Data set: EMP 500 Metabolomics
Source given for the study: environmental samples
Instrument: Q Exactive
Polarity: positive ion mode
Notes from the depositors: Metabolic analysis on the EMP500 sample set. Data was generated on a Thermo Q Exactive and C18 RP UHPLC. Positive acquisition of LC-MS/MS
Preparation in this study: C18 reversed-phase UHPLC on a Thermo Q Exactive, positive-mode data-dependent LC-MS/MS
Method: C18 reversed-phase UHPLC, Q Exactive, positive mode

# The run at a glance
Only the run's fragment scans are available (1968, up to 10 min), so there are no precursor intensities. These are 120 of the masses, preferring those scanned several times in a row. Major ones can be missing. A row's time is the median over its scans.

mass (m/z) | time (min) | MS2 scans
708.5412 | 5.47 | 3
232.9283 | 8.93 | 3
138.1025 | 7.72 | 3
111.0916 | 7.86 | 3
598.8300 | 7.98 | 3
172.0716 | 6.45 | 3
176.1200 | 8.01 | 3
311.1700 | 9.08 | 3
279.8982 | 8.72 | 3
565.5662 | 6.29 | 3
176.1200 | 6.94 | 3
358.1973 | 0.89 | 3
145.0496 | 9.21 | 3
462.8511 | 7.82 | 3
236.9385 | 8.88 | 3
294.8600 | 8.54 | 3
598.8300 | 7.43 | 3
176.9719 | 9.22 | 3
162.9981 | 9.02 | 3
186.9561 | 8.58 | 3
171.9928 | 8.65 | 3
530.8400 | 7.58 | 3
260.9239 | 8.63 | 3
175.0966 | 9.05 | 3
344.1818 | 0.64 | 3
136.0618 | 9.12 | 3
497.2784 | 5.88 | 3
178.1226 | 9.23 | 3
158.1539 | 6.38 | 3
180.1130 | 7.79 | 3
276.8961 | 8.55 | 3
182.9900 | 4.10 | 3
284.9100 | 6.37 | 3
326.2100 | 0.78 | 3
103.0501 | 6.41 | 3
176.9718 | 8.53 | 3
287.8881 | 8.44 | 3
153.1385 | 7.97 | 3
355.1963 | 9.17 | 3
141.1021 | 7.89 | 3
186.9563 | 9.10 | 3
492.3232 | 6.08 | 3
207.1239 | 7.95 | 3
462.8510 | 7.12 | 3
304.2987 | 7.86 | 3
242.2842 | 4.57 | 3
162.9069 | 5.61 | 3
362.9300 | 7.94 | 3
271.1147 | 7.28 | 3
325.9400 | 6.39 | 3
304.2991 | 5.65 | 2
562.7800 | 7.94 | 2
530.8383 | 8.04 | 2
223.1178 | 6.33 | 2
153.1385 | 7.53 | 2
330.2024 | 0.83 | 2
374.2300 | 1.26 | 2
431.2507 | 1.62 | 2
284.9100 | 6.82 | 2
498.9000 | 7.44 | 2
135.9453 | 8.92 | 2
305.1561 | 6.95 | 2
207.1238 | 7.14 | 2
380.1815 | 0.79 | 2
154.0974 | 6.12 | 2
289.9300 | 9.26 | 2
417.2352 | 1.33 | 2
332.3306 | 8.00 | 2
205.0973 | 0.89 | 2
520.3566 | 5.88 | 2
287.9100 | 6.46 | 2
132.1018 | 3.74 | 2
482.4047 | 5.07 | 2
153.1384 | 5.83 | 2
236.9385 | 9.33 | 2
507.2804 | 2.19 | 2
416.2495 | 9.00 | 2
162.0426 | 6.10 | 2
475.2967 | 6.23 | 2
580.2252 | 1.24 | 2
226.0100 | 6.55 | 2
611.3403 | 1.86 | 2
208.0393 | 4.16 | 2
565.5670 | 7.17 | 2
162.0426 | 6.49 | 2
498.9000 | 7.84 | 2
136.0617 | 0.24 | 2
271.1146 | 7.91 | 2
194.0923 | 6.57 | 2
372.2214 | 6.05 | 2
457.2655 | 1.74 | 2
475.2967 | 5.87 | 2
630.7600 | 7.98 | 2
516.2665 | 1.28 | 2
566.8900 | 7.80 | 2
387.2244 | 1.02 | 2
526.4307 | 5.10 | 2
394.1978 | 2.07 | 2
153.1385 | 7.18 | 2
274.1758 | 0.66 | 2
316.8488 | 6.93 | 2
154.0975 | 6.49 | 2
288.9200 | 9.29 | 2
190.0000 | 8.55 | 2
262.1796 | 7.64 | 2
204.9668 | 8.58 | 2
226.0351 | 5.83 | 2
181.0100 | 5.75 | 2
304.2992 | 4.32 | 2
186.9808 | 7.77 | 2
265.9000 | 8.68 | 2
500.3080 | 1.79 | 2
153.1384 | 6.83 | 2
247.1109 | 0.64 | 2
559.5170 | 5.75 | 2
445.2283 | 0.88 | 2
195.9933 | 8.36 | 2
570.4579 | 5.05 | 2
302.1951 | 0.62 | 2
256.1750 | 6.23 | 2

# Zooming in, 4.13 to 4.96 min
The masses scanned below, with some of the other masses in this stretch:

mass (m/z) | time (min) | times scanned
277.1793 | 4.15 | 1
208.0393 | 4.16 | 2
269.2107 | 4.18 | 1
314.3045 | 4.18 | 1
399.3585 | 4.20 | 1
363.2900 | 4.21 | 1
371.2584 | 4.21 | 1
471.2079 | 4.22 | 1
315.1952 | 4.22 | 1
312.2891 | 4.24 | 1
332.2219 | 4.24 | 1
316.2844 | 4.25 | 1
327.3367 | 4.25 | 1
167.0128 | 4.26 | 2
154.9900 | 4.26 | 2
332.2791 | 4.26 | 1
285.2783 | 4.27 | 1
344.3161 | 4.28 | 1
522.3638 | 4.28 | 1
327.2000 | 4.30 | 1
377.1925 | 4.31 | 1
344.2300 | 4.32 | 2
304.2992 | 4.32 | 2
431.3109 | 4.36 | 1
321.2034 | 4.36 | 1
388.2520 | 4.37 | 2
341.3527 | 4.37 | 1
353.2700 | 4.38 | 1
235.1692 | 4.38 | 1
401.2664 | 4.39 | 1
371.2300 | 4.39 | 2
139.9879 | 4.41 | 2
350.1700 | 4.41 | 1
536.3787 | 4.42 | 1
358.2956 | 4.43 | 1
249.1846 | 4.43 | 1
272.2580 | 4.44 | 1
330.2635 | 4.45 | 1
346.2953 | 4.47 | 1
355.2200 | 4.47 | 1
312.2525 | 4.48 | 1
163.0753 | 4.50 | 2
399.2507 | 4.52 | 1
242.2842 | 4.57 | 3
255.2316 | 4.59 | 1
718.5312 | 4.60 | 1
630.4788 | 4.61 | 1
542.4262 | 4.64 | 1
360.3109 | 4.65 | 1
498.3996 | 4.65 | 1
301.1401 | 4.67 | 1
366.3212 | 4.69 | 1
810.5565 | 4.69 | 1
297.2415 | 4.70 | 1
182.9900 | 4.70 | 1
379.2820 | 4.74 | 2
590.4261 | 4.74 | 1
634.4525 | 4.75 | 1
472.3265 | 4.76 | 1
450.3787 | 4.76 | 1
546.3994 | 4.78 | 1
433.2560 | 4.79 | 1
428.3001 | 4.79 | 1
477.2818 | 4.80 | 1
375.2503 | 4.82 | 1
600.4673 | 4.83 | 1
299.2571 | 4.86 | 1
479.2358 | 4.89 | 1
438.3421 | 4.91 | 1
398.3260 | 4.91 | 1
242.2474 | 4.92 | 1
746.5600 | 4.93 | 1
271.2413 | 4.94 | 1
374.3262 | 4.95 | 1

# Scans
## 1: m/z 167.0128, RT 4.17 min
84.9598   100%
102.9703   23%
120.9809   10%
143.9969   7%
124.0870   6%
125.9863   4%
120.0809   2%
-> Likely inorganic or metal-containing ion. Estimated probability 0.80.

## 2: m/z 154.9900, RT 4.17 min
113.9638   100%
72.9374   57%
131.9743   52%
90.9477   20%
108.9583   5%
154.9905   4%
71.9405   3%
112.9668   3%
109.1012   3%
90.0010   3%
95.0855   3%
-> Likely inorganic or metal-containing ion. Estimated probability 0.80.

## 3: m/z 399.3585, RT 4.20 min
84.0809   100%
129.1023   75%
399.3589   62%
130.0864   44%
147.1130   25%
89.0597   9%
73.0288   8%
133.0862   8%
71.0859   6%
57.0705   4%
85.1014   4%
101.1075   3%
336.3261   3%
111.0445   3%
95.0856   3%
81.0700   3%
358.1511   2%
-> [M+H]+ of Lys-C17:0 (C23H46N2O3); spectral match. CCCCCCCCCCCCCCCCC(=O)NC(CCCCN)C(=O)O The spectrum does not place double bonds or branches.
Peak assignments: m/z 399.3589 precursor | m/z 336.3261 C22H42NO+ | m/z 147.1130 C6H15N2O2+ | m/z 130.0864 C6H12NO2+ | m/z 129.1023 C6H13N2O+ | m/z 101.1075 C5H13N2+ | m/z 95.0856 C7H11+ | m/z 85.1014 C6H13+ | m/z 84.0809 C5H10N+ | m/z 81.0700 C6H9+

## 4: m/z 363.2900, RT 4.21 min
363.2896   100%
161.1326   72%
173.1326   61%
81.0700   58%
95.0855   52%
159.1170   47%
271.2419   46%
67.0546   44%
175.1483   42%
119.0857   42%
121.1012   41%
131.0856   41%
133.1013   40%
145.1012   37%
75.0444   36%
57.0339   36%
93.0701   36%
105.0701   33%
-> Candidate ion formulas, none certain: C23H39O3+, score 0.89. Under C23H39O3+: fragments: 271.2419 C20H31+, 175.1483 C13H19+, 173.1326 C13H17+, 161.1326 C12H17+, 159.1170 C12H15+, 145.1012 C11H13+, 133.1013 C10H13+, 131.0856 C10H11+, 121.1012 C9H13+, 119.0857 C9H11+, 105.0701 C8H9+, 95.0855 C7H11+, 93.0701 C7H9+, 81.0700 C6H9+, 75.0444 C3H7O2+, 67.0546 C5H7+, 57.0339 C3H5O+.

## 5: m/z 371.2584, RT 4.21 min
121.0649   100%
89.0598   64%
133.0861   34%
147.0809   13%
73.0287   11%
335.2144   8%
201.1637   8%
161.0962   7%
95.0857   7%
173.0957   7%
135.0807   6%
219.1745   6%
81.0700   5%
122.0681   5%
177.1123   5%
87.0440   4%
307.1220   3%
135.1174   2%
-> Likely formula C24H34O3 ([M+H]+, ion C24H35O3+). Estimated probability 0.82.
Peak assignments: m/z 219.1745 C15H23O+ | m/z 201.1637 C15H21+ | m/z 173.0957 C12H13O+ | m/z 161.0962 C11H13O+ | m/z 147.0809 C10H11O+ | m/z 135.0807 C9H11O+ | m/z 121.0649 C8H9O+ | m/z 95.0857 C7H11+ | m/z 87.0440 C4H7O2+ | m/z 81.0700 C6H9+ | m/z 73.0287 C3H5O2+
Ranked candidates for C24H34O3 [M+H]+: 26% 3-Oxochola-1,4-dien-24-oic Acid, CC(CCC(=O)O)C1CCC2C3CCC4=CC(=O)C=CC4(C)C3CCC12C | 74% other

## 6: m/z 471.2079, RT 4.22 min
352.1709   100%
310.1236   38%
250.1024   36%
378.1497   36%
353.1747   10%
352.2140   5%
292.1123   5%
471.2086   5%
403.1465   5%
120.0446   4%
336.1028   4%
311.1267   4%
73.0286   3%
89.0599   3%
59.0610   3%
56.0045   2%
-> Likely formula C29H27FN2O3 ([M+H]+, ion C29H28FN2O3+). Estimated probability 0.99. Class: Pyrroles.
Peak assignments: m/z 471.2086 precursor | m/z 403.1465 C24H20FN2O3+ | m/z 250.1024 C17H13FN+
Ranked candidates for C29H27FN2O3 [M+H]+: 16% CC(C)c1c(C(=O)Nc2ccccc2)c(-c2ccccc2)c(-c2ccc(F)cc2)n1CCC(=O)O (in silico) | 84% other

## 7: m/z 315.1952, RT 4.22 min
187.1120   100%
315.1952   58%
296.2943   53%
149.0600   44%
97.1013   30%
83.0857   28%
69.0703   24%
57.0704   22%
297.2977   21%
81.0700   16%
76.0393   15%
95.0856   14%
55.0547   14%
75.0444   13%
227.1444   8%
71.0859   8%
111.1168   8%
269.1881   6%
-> Likely formula C20H26O3 ([M+H]+, ion C20H27O3+). Estimated probability 0.72.
Peak assignments: m/z 315.1952 precursor | m/z 227.1444 C16H19O+ | m/z 187.1120 C13H15O+ | m/z 149.0600 C9H9O2+ | m/z 111.1168 C8H15+ | m/z 97.1013 C7H13+ | m/z 95.0856 C7H11+ | m/z 83.0857 C6H11+ | m/z 81.0700 C6H9+ | m/z 75.0444 C3H7O2+ | m/z 71.0859 C5H11+ | m/z 69.0703 C5H9+ | m/z 57.0704 C4H9+ | m/z 55.0547 C4H7+

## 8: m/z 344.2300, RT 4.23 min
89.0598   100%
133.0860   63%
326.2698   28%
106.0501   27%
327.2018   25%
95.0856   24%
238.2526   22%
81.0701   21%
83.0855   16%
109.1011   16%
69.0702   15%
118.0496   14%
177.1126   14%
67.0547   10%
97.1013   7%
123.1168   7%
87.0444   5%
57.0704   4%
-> Best ion formula, uncertain: C14H34NO8+. This scan alone may not settle the call. Estimated probability 0.79.
Peak assignments: m/z 327.2018 C14H31O8+ | m/z 177.1126 C8H17O4+ | m/z 133.0860 C6H13O3+ | m/z 123.1168 C9H15+ | m/z 109.1011 C8H13+ | m/z 97.1013 C7H13+ | m/z 95.0856 C7H11+ | m/z 89.0598 C4H9O2+ | m/z 87.0444 C4H7O2+ | m/z 83.0855 C6H11+ | m/z 81.0701 C6H9+ | m/z 69.0702 C5H9+ | m/z 67.0547 C5H7+ | m/z 57.0704 C4H9+

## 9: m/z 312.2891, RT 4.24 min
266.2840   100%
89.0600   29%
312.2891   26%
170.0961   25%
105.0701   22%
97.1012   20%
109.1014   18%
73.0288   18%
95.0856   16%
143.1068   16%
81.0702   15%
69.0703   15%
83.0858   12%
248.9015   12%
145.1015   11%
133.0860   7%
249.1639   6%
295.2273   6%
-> Likely formula C19H37NO2 ([M+H]+, ion C19H38NO2+). Estimated probability 0.84.
Peak assignments: m/z 312.2891 precursor | m/z 266.2840 C18H36N+ | m/z 145.1015 C11H13+ | m/z 143.1068 C8H15O2+ | m/z 109.1014 C8H13+ | m/z 105.0701 C8H9+ | m/z 97.1012 C7H13+ | m/z 95.0856 C7H11+ | m/z 83.0858 C6H11+ | m/z 81.0702 C6H9+ | m/z 73.0288 C3H5O2+ | m/z 69.0703 C5H9+
Ranked candidates for C19H37NO2 [M+H]+: 11% CCCCCCCCC=CCCCCCCCC(N)C(=O)O (in silico) | 5% 1-aminocyclooctadecane-1-carboxylic acid, NC1(C(=O)O)CCCCCCCCCCCCCCCCC1 | 84% other

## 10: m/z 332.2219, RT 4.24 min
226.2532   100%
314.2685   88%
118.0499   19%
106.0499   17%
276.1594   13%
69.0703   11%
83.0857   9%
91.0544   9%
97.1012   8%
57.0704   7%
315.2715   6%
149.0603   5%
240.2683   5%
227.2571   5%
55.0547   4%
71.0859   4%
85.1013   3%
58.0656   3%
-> Elutes with scan 7, and together they fit one molecule, C20H26O3, as [M+H]+ there and [M+NH4]+ here. The ion is then C20H30NO3+.

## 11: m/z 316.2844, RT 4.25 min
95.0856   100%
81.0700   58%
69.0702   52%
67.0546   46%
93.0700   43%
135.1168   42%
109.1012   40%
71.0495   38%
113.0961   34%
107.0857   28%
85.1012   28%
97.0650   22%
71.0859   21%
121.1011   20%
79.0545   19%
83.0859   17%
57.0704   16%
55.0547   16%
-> Likely formula C18H34O3 ([M+NH4]+, ion C18H38NO3+). Estimated probability 0.76.
Peak assignments: m/z 135.1168 C10H15+ | m/z 121.1011 C9H13+ | m/z 113.0961 C7H13O+ | m/z 109.1012 C8H13+ | m/z 107.0857 C8H11+ | m/z 97.0650 C6H9O+ | m/z 95.0856 C7H11+ | m/z 93.0700 C7H9+ | m/z 85.1012 C6H13+ | m/z 83.0859 C6H11+ | m/z 81.0700 C6H9+ | m/z 79.0545 C6H7+ | m/z 71.0859 C5H11+ | m/z 71.0495 C4H7O+ | m/z 69.0702 C5H9+ | m/z 67.0546 C5H7+ | m/z 57.0704 C4H9+ | m/z 55.0547 C4H7+

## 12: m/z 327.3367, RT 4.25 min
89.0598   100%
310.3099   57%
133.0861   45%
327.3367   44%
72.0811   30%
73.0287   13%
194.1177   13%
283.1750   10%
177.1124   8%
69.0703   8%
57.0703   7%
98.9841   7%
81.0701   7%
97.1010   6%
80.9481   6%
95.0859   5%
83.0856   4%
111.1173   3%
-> Likely formula C20H42N2O ([M+H]+, ion C20H43N2O+). Some main peaks are unassigned, so the spectrum may be mixed.

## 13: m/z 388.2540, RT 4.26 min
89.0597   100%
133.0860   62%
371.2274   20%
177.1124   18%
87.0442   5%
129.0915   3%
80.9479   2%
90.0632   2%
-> [M+NH4]+ of C16H34O9, probably Octaethylene glycol, OCCOCCOCCOCCOCCOCCOCCOCCO. Estimated probability 0.90.
Peak assignments: m/z 371.2274 C16H35O9+ | m/z 177.1124 C8H17O4+ (piece *CCOCCOCCOCCO) | m/z 133.0860 C6H13O3+ (piece *CCOCCOCCO) | m/z 89.0597 C4H9O2+ (piece *CCOCCO) | m/z 87.0442 C4H7O2+
Ranked candidates for C16H34O9 [M+NH4]+: 90% Octaethylene glycol, OCCOCCOCCOCCOCCOCCOCCOCCO | 10% other

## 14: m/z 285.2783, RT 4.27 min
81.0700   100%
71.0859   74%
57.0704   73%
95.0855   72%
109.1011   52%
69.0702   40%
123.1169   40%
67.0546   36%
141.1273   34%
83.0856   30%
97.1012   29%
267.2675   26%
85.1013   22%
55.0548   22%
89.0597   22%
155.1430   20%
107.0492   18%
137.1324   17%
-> Likely formula C18H36O2 ([M+H]+, ion C18H37O2+). Estimated probability 0.94.
Peak assignments: m/z 267.2675 C18H35O+ | m/z 155.1430 C10H19O+ | m/z 141.1273 C9H17O+ | m/z 137.1324 C10H17+ | m/z 123.1169 C9H15+ | m/z 109.1011 C8H13+ | m/z 97.1012 C7H13+ | m/z 95.0855 C7H11+ | m/z 85.1013 C6H13+ | m/z 83.0856 C6H11+ | m/z 81.0700 C6H9+ | m/z 71.0859 C5H11+ | m/z 69.0702 C5H9+ | m/z 67.0546 C5H7+ | m/z 57.0704 C4H9+ | m/z 55.0548 C4H7+

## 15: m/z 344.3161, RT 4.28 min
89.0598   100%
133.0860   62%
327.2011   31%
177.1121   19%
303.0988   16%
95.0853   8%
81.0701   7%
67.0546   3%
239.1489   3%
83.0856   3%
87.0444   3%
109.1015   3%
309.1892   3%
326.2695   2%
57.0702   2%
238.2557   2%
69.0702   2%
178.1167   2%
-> Likely formula C20H38O3 ([M+NH4]+, ion C20H42NO3+). Estimated probability 0.85.
Peak assignments: m/z 95.0853 C7H11+ | m/z 81.0701 C6H9+

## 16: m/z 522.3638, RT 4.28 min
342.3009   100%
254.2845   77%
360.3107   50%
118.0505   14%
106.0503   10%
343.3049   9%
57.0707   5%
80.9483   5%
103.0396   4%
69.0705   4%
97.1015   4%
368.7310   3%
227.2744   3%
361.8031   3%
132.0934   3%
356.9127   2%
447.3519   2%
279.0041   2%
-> Likely formula C26H51NO9 ([M+H]+, ion C26H52NO9+). Estimated probability 0.96.
Peak assignments: m/z 360.3107 C20H42NO4+ | m/z 342.3009 C20H40NO3+ | m/z 254.2845 C17H36N+ | m/z 118.0505 C4H8NO3+ | m/z 106.0503 C3H8NO3+ | m/z 103.0396 C4H7O3+ | m/z 57.0707 C4H9+

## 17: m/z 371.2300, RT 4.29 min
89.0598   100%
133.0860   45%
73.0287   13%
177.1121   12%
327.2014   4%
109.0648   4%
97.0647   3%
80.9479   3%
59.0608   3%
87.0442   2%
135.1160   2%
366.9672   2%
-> Likely Octaethylene glycol, OCCOCCOCCOCCOCCOCCOCCOCCO or a close isomer (C16H34O9, [M+H]+). Estimated probability 0.76.
Peak assignments: m/z 327.2014 C14H31O8+ | m/z 177.1121 C8H17O4+ | m/z 133.0860 C6H13O3+ | m/z 89.0598 C4H9O2+ | m/z 73.0287 C3H5O2+
Ranked candidates for C16H34O9 [M+H]+: 45% Octaethylene glycol, OCCOCCOCCOCCOCCOCCOCCOCCO | 55% other

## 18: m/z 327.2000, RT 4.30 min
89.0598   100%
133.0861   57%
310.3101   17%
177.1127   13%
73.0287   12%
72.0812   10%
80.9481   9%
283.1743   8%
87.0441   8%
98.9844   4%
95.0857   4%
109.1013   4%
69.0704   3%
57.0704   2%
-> [M+H]+ of C14H30O8, probably heptaethylene glycol, OCCOCCOCCOCCOCCOCCOCCO. Estimated probability 0.72. Class: Organooxygen compounds.
Peak assignments: m/z 283.1743 C12H27O7+ | m/z 177.1127 C8H17O4+ (piece *CCOCCOCCOCCO) | m/z 133.0861 C6H13O3+ (piece *CCOCCOCCO) | m/z 89.0598 C4H9O2+ (piece *CCOCCO) | m/z 87.0441 C4H7O2+ | m/z 73.0287 C3H5O2+
Ranked candidates for C14H30O8 [M+H]+: 72% heptaethylene glycol, OCCOCCOCCOCCOCCOCCOCCO | 28% other

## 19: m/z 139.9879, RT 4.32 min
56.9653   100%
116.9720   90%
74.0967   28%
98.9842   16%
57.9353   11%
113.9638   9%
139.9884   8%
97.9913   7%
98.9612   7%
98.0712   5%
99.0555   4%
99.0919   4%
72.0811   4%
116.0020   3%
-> Likely inorganic or metal-containing ion. Estimated probability 0.80.

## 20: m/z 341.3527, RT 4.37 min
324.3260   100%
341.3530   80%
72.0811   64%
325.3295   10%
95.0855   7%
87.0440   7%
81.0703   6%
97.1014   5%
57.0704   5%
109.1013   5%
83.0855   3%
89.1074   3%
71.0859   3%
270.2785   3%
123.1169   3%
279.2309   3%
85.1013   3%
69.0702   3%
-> Likely formula C21H44N2O ([M+H]+, ion C21H45N2O+). Estimated probability 0.94.
Peak assignments: m/z 341.3530 precursor | m/z 324.3260 C21H42NO+ | m/z 109.1013 C8H13+ | m/z 97.1014 C7H13+ | m/z 95.0855 C7H11+ | m/z 81.0703 C6H9+ | m/z 72.0811 C4H10N+ | m/z 57.0704 C4H9+
Ranked candidates for C21H44N2O [M+H]+: 7% N-(4-aminobutyl)heptadecanamide, CCCCCCCCCCCCCCCCC(=O)NCCCCN (in silico) | 93% other

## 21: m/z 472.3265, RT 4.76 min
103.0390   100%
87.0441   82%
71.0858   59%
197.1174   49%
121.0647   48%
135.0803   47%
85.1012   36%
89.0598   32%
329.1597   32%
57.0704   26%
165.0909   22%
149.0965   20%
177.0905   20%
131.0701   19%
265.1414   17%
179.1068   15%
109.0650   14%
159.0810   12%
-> Tentatively CCCCCCCCCc1ccc(OCCOCCOCCOCCOCC(=O)O)cc1 or a related isomer (C25H42O7, [M+NH4]+). Estimated probability 0.52.
Peak assignments: m/z 329.1597 C16H25O7+ | m/z 197.1174 C11H17O3+ | m/z 179.1068 C11H15O2+ | m/z 177.0905 C11H13O2+ | m/z 165.0909 C10H13O2+ | m/z 159.0810 C11H11O+ | m/z 149.0965 C10H13O+ | m/z 135.0803 C9H11O+ | m/z 131.0701 C6H11O3+ | m/z 121.0647 C8H9O+ | m/z 109.0650 C7H9O+ | m/z 103.0390 C4H7O3+ | m/z 87.0441 C4H7O2+ | m/z 85.1012 C6H13+ | m/z 71.0858 C5H11+ | m/z 57.0704 C4H9+
Ranked candidates for C25H42O7 [M+NH4]+: 21% CCCCCCCCCc1ccc(OCCOCCOCCOCCOCC(=O)O)cc1 | 9% CCC(C)CCC(CC)c1ccc(OCCOCCOCCOCCOCC(=O)O)cc1 | 5% CCCCCCC(C)(C)c1ccc(OCCOCCOCCOCCOCC(=O)O)cc1 (in silico) | 65% other

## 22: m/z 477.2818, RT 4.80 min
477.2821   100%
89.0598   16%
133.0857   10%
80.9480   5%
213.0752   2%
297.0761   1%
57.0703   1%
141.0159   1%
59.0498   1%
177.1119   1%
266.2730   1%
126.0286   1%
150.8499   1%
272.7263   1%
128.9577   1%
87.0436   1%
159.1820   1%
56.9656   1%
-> Appears at about the same time as scan 21, and together they fit one molecule, C25H42O7, as [M+NH4]+ there and [M+Na]+ here. Tentatively CCCCCCCCCc1ccc(OCCOCCOCCOCCOCC(=O)O)cc1 or a related isomer (C25H42O7, [M+Na]+). Another ion of the same compound would help confirm this. Estimated probability 0.51.
Peak assignments: m/z 477.2821 precursor | m/z 213.0752 C10H13O5+ | m/z 141.0159 C4H6NaO4+ | m/z 87.0436 C4H7O2+ | m/z 59.0498 C3H7O+ | m/z 57.0703 C4H9+

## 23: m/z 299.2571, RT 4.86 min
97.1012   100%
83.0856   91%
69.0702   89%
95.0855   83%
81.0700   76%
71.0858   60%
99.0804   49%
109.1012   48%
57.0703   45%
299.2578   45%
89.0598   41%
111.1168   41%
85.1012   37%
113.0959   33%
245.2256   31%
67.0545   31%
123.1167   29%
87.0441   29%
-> Ion formula C18H35O3+; adduct and structure open. Estimated probability 1.00.
Peak assignments: m/z 299.2578 precursor | m/z 245.2256 C18H29+ | m/z 123.1167 C9H15+ | m/z 113.0959 C7H13O+ | m/z 111.1168 C8H15+ | m/z 109.1012 C8H13+ | m/z 99.0804 C6H11O+ | m/z 97.1012 C7H13+ | m/z 95.0855 C7H11+ | m/z 87.0441 C4H7O2+ | m/z 85.1012 C6H13+ | m/z 83.0856 C6H11+ | m/z 81.0700 C6H9+ | m/z 71.0858 C5H11+ | m/z 69.0702 C5H9+ | m/z 67.0545 C5H7+ | m/z 57.0703 C4H9+

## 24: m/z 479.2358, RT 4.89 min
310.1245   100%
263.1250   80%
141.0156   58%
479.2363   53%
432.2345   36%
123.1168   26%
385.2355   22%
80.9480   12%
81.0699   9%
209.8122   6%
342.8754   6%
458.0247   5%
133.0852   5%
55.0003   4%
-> Likely formula C22H36N2O8 ([M+Na]+, ion C22H36N2NaO8+). Estimated probability 0.90.
Peak assignments: m/z 479.2363 precursor | m/z 385.2355 C19H33N2O6+ | m/z 310.1245 C13H21NNaO6+ | m/z 141.0156 C4H6NaO4+ | m/z 133.0852 C6H13O3+ | m/z 123.1168 C9H15+ | m/z 81.0699 C6H9+

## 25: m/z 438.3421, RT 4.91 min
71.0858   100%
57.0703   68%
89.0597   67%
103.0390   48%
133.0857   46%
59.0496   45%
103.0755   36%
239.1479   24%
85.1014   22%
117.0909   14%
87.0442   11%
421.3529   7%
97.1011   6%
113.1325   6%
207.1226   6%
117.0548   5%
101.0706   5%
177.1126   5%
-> Likely formula C22H44O7 ([M+NH4]+, ion C22H48NO7+). Estimated probability 0.98. Class: Carboxylic acids and derivatives.
Peak assignments: m/z 239.1479 C10H23O6+ | m/z 207.1226 C9H19O5+ | m/z 177.1126 C8H17O4+ | m/z 133.0857 C6H13O3+ | m/z 117.0909 C6H13O2+ | m/z 117.0548 C5H9O3+ | m/z 113.1325 C8H17+ | m/z 103.0755 C5H11O2+ | m/z 103.0390 C4H7O3+ | m/z 97.1011 C7H13+ | m/z 89.0597 C4H9O2+ | m/z 87.0442 C4H7O2+ | m/z 85.1014 C6H13+ | m/z 71.0858 C5H11+ | m/z 59.0496 C3H7O+ | m/z 57.0703 C4H9+

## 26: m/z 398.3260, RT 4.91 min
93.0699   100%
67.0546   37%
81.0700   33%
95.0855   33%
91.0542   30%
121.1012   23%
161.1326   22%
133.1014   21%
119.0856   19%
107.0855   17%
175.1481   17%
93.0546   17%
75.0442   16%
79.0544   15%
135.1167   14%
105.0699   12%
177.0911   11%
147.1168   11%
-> Likely formula C23H40O4 ([M+NH4]+, ion C23H44NO4+). Estimated probability 0.94.
Peak assignments: m/z 177.0911 C11H13O2+ | m/z 175.1481 C13H19+ | m/z 161.1326 C12H17+ | m/z 147.1168 C11H15+ | m/z 135.1167 C10H15+ | m/z 133.1014 C10H13+ | m/z 121.1012 C9H13+ | m/z 119.0856 C9H11+ | m/z 107.0855 C8H11+ | m/z 105.0699 C8H9+ | m/z 95.0855 C7H11+ | m/z 93.0699 C7H9+ | m/z 93.0546 C3H9O3+ | m/z 91.0542 C7H7+ | m/z 81.0700 C6H9+ | m/z 79.0544 C6H7+ | m/z 75.0442 C3H7O2+ | m/z 67.0546 C5H7+
Ranked candidates for C23H40O4 [M+NH4]+: 31% CCCCCC=CCC=CCC=CCC=CCCC(O)COCC(O)CO | 3% Persin, CCCCCC=CCC=CCCCCCCCC(=O)CC(O)COC(C)=O | 66% other

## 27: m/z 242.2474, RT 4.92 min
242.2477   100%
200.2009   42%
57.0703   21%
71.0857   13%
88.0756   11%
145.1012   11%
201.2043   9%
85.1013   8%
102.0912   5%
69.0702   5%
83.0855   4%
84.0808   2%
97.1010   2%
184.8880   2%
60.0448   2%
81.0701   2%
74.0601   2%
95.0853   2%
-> Likely formula C15H31NO ([M+H]+, ion C15H32NO+). Estimated probability 0.97. Class: Fatty Acyls.
Peak assignments: m/z 242.2477 precursor | m/z 200.2009 C12H26NO+ | m/z 102.0912 C5H12NO+ | m/z 97.1010 C7H13+ | m/z 88.0756 C4H10NO+ | m/z 85.1013 C6H13+ | m/z 84.0808 C5H10N+ | m/z 83.0855 C6H11+ | m/z 81.0701 C6H9+ | m/z 74.0601 C3H8NO+ | m/z 71.0857 C5H11+ | m/z 69.0702 C5H9+ | m/z 60.0448 C2H6NO+ | m/z 57.0703 C4H9+

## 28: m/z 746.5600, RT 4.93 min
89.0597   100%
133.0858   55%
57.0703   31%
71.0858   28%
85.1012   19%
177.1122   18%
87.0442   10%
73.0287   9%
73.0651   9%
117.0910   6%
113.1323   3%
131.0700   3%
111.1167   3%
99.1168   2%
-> Likely formula C37H76O13 ([M+NH4]+, ion C37H80NO13+). Estimated probability 0.97. Class: Organooxygen compounds.
Peak assignments: m/z 177.1122 C8H17O4+ | m/z 133.0858 C6H13O3+ | m/z 117.0910 C6H13O2+ | m/z 89.0597 C4H9O2+ | m/z 87.0442 C4H7O2+ | m/z 85.1012 C6H13+ | m/z 73.0651 C4H9O+ | m/z 73.0287 C3H5O2+ | m/z 71.0858 C5H11+ | m/z 57.0703 C4H9+

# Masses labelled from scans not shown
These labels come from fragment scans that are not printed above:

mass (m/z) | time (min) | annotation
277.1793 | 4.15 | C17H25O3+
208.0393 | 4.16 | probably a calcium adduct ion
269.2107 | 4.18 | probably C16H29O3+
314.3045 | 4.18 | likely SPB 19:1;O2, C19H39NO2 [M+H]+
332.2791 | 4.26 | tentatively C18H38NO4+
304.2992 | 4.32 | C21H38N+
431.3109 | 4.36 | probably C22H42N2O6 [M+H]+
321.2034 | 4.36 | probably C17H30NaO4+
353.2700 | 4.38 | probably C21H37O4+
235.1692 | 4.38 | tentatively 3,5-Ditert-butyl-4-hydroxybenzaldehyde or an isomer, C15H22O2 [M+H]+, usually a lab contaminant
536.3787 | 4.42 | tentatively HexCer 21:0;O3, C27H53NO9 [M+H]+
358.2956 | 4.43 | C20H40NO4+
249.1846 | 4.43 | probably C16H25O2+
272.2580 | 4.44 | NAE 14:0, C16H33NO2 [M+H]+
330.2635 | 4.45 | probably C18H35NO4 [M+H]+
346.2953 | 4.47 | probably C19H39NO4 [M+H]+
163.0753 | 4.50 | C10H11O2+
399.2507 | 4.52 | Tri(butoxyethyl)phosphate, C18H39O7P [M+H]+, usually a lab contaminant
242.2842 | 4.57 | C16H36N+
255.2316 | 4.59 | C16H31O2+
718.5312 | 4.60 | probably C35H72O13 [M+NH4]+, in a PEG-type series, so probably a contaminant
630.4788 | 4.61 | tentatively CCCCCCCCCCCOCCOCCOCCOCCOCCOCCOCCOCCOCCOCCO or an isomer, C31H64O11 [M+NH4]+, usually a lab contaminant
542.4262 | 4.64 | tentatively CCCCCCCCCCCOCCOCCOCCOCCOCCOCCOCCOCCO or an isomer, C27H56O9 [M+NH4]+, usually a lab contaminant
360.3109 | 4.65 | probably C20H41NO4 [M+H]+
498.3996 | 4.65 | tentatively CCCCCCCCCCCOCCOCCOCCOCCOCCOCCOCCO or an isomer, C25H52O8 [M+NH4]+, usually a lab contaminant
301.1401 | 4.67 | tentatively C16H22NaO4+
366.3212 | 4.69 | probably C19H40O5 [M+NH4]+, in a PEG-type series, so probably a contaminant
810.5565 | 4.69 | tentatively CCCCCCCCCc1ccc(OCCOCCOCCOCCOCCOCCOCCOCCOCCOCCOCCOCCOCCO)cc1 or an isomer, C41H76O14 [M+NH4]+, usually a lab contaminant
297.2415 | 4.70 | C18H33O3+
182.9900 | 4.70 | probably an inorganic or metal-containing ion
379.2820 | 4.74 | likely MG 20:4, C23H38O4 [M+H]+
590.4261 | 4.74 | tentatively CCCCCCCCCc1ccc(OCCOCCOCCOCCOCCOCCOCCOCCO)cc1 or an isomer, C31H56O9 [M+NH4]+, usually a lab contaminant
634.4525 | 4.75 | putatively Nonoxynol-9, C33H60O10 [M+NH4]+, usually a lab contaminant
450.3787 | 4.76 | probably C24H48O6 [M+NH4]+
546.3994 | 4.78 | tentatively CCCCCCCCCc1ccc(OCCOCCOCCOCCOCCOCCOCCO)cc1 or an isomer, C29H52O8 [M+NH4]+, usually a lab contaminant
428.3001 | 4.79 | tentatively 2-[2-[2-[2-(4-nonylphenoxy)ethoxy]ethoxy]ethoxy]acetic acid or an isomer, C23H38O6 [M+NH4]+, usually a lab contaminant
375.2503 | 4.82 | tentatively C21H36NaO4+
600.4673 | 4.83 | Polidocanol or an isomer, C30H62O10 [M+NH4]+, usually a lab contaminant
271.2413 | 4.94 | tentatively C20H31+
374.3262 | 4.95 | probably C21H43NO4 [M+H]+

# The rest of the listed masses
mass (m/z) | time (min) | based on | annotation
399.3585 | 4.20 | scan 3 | putatively Lys-C17:0 or an isomer, C23H46N2O3 [M+H]+
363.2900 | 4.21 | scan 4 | unassigned
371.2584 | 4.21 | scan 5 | probably C24H34O3 [M+H]+
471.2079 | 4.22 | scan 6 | probably C29H27FN2O3 [M+H]+
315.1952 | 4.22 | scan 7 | probably C20H26O3 [M+H]+
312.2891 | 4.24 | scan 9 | probably C19H37NO2 [M+H]+
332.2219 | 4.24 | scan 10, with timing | probably [M+NH4]+ of the molecule that gives 315.1952 (C20H26O3)
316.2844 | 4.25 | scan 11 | probably C18H34O3 [M+NH4]+
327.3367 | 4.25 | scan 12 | probably C20H42N2O [M+H]+ (the spectrum may be mixed)
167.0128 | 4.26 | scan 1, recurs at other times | probably an inorganic or metal-containing ion (perhaps background, or a peak's tail)
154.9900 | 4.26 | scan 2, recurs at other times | probably an inorganic or metal-containing ion (perhaps background, or a peak's tail)
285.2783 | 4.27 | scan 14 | probably C18H36O2 [M+H]+
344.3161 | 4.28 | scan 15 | probably C20H38O3 [M+NH4]+
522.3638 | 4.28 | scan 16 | probably C26H51NO9 [M+H]+
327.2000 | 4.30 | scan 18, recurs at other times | likely heptaethylene glycol, C14H30O8 [M+H]+, usually a lab contaminant (perhaps background, or a peak's tail)
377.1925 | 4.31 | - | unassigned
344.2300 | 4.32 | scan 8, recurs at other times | tentatively C14H34NO8+ (perhaps background, or a peak's tail)
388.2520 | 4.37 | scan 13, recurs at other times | likely Octaethylene glycol, C16H34O9 [M+NH4]+, usually a lab contaminant (perhaps background, or a peak's tail)
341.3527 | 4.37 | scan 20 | probably C21H44N2O [M+H]+
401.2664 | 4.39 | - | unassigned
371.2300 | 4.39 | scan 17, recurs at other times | likely Octaethylene glycol or an isomer, C16H34O9 [M+H]+, usually a lab contaminant (perhaps background, or a peak's tail)
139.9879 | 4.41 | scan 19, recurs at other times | probably an inorganic or metal-containing ion (perhaps background, or a peak's tail)
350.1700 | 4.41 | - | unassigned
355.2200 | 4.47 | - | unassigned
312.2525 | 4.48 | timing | probably [M+H-H2O]+ of the molecule that gives 330.2635 (C18H35NO4)
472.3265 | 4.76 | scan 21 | tentatively CCCCCCCCCc1ccc(OCCOCCOCCOCCOCC(=O)O)cc1 or an isomer, C25H42O7 [M+NH4]+, usually a lab contaminant
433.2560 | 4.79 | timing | probably [M+Na]+ of the molecule that gives 428.3001 (C23H38O6), usually a lab contaminant
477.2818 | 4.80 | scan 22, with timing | probably [M+Na]+ of the molecule that gives 472.3265 (tentatively CCCCCCCCCc1ccc(OCCOCCOCCOCCOCC(=O)O)cc1 or an isomer), usually a lab contaminant
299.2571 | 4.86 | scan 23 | C18H35O3+
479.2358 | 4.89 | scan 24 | probably C22H36N2O8 [M+Na]+
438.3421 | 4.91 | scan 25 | probably C22H44O7 [M+NH4]+
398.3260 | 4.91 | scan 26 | probably C23H40O4 [M+NH4]+
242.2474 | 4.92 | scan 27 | probably C15H31NO [M+H]+
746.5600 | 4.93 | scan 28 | probably C37H76O13 [M+NH4]+

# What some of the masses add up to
- At 4.22 min, 2 masses probably come from one molecule, C20H26O3: 315.1952 [M+H]+ and 332.2219 [M+NH4]+.
- At 4.45 min, 2 masses probably come from one molecule, C18H35NO4: 330.2635 [M+H]+ and 312.2525 [M+H-H2O]+.
- At 4.76 min, 2 masses probably come from one molecule, tentatively CCCCCCCCCc1ccc(OCCOCCOCCOCCOCC(=O)O)cc1 or an isomer (C25H42O7), usually a lab contaminant: 472.3265 [M+NH4]+ and 477.2818 [M+Na]+.
- At 4.79 min, 2 masses probably come from one molecule, tentatively 2-[2-[2-[2-(4-nonylphenoxy)ethoxy]ethoxy]ethoxy]acetic acid or an isomer (C23H38O6), usually a lab contaminant: 428.3001 [M+NH4]+ and 433.2560 [M+Na]+.